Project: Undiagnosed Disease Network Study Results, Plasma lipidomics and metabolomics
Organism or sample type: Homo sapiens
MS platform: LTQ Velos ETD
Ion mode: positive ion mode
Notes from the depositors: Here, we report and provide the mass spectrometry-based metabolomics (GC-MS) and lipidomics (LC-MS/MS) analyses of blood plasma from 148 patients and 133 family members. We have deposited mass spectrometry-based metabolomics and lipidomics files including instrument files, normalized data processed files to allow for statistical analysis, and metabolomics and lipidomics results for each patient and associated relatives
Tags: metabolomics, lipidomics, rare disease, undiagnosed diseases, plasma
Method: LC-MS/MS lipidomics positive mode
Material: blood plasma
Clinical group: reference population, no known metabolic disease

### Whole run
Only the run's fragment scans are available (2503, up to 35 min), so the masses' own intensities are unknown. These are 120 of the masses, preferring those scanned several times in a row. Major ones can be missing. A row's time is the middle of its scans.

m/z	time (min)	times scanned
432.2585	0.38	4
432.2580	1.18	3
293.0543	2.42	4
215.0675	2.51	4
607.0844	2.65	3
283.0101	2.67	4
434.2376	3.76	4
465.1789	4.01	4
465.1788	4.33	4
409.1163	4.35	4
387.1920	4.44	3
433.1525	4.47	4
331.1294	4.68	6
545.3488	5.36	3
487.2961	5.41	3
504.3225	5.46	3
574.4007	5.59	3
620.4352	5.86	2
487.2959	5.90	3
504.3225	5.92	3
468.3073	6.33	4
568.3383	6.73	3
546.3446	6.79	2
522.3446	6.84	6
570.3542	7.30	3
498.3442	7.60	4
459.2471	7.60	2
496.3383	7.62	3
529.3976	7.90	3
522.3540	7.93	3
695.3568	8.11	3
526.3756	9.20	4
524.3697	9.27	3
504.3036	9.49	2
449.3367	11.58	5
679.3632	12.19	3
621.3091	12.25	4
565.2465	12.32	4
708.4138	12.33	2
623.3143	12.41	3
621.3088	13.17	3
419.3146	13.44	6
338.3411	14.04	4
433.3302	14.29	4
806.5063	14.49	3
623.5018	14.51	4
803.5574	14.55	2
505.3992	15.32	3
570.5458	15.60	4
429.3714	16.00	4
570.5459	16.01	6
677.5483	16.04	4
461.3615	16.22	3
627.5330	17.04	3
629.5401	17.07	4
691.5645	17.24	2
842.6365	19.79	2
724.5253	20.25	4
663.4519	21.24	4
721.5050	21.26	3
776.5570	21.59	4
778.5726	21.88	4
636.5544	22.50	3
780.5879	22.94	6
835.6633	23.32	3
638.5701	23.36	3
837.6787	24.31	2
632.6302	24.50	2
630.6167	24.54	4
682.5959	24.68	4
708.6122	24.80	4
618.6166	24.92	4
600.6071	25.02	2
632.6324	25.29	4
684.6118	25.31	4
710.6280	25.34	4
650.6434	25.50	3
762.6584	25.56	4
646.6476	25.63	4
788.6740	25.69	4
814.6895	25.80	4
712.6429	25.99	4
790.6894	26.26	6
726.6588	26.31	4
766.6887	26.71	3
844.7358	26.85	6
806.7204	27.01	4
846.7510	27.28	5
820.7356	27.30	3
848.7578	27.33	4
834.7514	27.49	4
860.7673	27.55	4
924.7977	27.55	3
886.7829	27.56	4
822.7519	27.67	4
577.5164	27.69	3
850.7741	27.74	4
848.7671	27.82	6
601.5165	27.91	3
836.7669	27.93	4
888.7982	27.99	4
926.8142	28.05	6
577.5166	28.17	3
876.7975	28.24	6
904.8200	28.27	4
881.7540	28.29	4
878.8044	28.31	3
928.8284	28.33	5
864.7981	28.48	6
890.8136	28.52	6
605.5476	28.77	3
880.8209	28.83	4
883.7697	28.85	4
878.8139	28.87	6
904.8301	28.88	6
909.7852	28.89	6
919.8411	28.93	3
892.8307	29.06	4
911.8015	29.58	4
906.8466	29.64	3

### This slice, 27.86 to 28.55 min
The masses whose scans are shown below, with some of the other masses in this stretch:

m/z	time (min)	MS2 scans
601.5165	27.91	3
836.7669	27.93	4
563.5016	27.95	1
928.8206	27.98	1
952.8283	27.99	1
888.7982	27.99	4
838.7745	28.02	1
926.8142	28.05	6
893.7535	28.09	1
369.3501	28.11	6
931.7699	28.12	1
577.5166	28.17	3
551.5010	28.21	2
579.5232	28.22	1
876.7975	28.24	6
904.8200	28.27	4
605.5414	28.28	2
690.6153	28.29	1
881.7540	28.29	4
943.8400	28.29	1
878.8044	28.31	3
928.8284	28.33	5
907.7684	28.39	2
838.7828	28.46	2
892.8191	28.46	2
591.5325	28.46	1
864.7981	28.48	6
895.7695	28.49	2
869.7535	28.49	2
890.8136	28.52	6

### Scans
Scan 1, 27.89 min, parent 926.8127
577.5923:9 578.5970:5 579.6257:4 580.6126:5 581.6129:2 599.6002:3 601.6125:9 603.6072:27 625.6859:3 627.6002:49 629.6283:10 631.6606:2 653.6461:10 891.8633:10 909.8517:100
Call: Composition C59H108NO6+; not identified further. A better scan would help confirm this. Much of the strong signal is not assigned to this ion.

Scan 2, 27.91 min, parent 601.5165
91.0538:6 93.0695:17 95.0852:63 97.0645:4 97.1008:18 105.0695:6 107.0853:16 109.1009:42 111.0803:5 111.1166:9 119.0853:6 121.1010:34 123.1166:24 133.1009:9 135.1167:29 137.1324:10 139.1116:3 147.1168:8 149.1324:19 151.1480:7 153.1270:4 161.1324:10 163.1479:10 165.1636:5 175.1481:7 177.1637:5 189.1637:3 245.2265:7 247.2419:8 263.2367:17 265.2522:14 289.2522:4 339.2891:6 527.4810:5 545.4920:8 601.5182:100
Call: Ion formula probably C39H69O4+. Estimated probability 0.85.
Fragment ions: 601.5182 C39H69O4+ precursor; 545.4920 C36H65O3+ (C3H4O lost); 527.4810 C36H63O2+ (C3H6O2 lost); 339.2891 C21H39O3+; 289.2522 C20H33O+; 265.2522 C18H33O+; 263.2367 C18H31O+; 247.2419 C18H31+; 245.2265 C18H29+; 189.1637 C14H21+; 177.1637 C13H21+; 175.1481 C13H19+; 165.1636 C12H21+; 163.1479 C12H19+; 161.1324 C12H17+; 153.1270 C10H17O+; 151.1480 C11H19+; 149.1324 C11H17+; 147.1168 C11H15+; 139.1116 C9H15O+; 137.1324 C10H17+; 135.1167 C10H15+; 133.1009 C10H13+; 123.1166 C9H15+; 121.1010 C9H13+; 119.0853 C9H11+; 111.1166 C8H15+; 111.0803 C7H11O+; 109.1009 C8H13+; 107.0853 C8H11+; 105.0695 C8H9+; 97.1008 C7H13+; 97.0645 C6H9O+; 95.0852 C7H11+; 93.0695 C7H9+; 91.0538 C7H7+

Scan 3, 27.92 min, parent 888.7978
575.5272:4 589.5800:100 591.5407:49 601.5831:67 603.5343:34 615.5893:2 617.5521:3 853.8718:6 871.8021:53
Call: Ion formula probably C56H106NO6+.

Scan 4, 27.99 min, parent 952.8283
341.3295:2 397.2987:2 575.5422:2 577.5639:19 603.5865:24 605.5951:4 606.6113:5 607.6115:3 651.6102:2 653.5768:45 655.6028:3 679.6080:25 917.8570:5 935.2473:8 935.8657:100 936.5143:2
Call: Ion formula probably C61H110NO6+. A better scan would help confirm this.

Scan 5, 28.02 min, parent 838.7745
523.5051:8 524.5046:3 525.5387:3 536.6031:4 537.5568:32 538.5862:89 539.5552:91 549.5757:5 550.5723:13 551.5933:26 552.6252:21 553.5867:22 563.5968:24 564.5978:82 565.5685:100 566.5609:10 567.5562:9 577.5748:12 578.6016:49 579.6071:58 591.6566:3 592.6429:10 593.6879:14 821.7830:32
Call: Ion formula probably C52H102NO6+. What was isolated is the M+2 isotope of that ion.

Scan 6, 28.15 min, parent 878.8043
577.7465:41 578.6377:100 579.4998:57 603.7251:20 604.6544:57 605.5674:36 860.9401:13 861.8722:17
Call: Composition C55H106NO6+; not identified further. What was isolated is the M+2 isotope of that ion.

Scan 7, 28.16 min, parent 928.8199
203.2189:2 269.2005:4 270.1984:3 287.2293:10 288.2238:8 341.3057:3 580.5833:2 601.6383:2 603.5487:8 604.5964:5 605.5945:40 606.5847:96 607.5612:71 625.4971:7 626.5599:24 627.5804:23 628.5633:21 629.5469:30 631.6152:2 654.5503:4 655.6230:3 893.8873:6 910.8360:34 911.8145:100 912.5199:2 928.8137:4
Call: Ion formula probably C59H108NO6+. What was isolated is the M+2 isotope of that ion.

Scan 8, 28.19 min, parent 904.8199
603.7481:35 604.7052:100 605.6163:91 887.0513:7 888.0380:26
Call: Ion formula probably C57H108NO6+. What was isolated is the M+2 isotope of that ion.

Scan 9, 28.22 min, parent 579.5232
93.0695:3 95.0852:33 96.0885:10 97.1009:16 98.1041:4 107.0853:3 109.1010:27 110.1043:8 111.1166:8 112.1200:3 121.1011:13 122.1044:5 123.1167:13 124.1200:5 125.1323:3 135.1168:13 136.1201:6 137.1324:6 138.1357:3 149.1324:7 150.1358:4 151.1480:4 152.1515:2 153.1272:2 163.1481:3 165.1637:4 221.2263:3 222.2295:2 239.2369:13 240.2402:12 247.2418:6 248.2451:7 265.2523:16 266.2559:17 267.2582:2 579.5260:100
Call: Fragments with one fitting formula: 165.1637 C12H21+, 163.1481 C12H19+, 153.1272 C10H17O+, 151.1480 C11H19+, 149.1324 C11H17+, 137.1324 C10H17+, 135.1168 C10H15+, 125.1323 C9H17+, 123.1167 C9H15+, 121.1011 C9H13+, 111.1166 C8H15+, 109.1010 C8H13+, 107.0853 C8H11+, 97.1009 C7H13+, 95.0852 C7H11+, 93.0695 C7H9+.

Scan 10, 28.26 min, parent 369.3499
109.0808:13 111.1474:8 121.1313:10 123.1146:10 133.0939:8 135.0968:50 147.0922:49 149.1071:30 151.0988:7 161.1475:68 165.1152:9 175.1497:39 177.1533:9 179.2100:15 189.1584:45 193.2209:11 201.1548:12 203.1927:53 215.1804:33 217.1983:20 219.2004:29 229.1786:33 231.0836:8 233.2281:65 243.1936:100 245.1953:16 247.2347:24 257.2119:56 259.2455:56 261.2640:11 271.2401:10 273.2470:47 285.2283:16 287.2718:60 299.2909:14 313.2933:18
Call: Composition C27H45+; not identified further. A better scan would help confirm this. Much of the strong signal is not assigned to this ion.

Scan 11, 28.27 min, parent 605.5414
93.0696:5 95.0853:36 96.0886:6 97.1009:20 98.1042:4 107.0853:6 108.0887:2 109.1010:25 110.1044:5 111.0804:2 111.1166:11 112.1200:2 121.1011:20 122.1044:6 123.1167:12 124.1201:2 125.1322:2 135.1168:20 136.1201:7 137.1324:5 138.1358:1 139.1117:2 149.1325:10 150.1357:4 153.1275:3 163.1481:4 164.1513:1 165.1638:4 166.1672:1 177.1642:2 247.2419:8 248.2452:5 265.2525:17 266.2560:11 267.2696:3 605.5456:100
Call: Fragments with one fitting formula: 165.1638 C12H21+, 163.1481 C12H19+, 153.1275 C10H17O+, 149.1325 C11H17+, 139.1117 C9H15O+, 137.1324 C10H17+, 135.1168 C10H15+, 125.1322 C9H17+, 123.1167 C9H15+, 121.1011 C9H13+, 111.1166 C8H15+, 111.0804 C7H11O+, 109.1010 C8H13+, 107.0853 C8H11+, 97.1009 C7H13+, 95.0853 C7H11+, 93.0696 C7H9+.

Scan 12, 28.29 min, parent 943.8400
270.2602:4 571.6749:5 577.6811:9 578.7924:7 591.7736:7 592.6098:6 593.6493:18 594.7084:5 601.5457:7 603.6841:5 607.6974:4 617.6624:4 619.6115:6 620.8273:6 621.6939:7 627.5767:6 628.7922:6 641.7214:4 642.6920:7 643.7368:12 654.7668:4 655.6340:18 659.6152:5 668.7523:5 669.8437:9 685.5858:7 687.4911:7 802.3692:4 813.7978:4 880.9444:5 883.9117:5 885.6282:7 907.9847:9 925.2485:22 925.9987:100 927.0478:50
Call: Ion formula probably C59H111N2O6+. Another ion of the same compound would help confirm this.

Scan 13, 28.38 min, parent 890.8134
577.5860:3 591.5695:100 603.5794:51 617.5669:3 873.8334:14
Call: Ion formula probably C56H108NO6+. Estimated probability 0.55.
Fragment ions: 591.5695 C39H75O3+

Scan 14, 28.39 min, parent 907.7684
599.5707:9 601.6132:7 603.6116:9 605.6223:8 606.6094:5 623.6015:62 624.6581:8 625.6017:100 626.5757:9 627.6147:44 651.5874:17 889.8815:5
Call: Composition C57H104NaO6+; not identified further. A better scan would help confirm this.

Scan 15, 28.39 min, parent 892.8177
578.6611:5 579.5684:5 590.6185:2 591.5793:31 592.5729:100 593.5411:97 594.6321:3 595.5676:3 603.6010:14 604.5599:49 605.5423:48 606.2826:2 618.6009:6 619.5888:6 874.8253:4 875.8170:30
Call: Ion formula probably C56H108NO6+. What was isolated is the M+2 isotope of that ion.

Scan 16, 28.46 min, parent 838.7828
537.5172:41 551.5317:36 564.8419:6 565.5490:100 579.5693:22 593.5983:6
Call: Composition C52H104NO6+; not identified further. Much of the strong signal is not assigned to this ion.

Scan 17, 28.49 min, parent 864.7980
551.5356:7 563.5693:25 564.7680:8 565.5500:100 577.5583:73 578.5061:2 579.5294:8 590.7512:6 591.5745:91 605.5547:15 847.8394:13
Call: Ion formula probably C54H106NO6+. A better scan would help confirm this.

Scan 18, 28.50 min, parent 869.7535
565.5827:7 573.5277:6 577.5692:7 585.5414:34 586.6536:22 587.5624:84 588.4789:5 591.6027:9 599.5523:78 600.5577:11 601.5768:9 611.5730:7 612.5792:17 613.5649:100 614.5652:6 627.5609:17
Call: Composition C54H102NaO6+; not identified further. A better scan would help confirm this.

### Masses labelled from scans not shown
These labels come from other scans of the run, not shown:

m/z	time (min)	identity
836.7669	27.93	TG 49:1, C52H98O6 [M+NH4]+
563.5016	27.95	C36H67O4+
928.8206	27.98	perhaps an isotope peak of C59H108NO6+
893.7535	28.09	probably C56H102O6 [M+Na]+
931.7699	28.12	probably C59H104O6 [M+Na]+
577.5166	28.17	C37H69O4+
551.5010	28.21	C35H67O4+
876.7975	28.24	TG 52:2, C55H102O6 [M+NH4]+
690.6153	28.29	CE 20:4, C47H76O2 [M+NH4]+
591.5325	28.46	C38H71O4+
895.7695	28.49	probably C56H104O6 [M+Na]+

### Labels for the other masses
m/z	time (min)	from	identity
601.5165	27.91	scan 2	tentatively C39H69O4+
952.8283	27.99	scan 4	tentatively C61H110NO6+
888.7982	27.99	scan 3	tentatively C56H106NO6+
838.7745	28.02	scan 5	perhaps an isotope peak of C52H102NO6+
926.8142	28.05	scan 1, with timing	probably [M+NH4]+ of the molecule that gives 931.7699 (C59H104O6)
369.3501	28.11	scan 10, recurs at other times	probably C27H45+ (the spectrum may be mixed) (perhaps background, or a peak's tail)
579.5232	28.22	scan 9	not assigned
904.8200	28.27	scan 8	perhaps an isotope peak of C57H108NO6+
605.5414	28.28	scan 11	not assigned
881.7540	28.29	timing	probably [M+Na]+ of the molecule that gives 876.7975 (TG 52:2)
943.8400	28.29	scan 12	tentatively C59H111N2O6+
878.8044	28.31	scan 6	perhaps an isotope peak of C55H106NO6+
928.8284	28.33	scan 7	perhaps an isotope peak of C59H108NO6+
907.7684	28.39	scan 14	probably C57H104NaO6+
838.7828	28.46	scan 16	probably C52H104NO6+ (the spectrum may be mixed)
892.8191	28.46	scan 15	perhaps an isotope peak of C56H108NO6+
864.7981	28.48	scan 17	tentatively C54H106NO6+
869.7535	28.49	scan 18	probably C54H102NaO6+
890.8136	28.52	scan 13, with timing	probably [M+NH4]+ of the molecule that gives 895.7695 (C56H104O6)

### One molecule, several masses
- At 28.12 min, 2 masses probably come from one molecule, C59H104O6: 931.7699 [M+Na]+ and 926.8142 [M+NH4]+.
- At 28.24 min, 2 masses probably come from one molecule, TG 52:2 (C55H102O6): 876.7975 [M+NH4]+ and 881.7540 [M+Na]+.
- At 28.49 min, 2 masses probably come from one molecule, C56H104O6: 895.7695 [M+Na]+ and 890.8136 [M+NH4]+.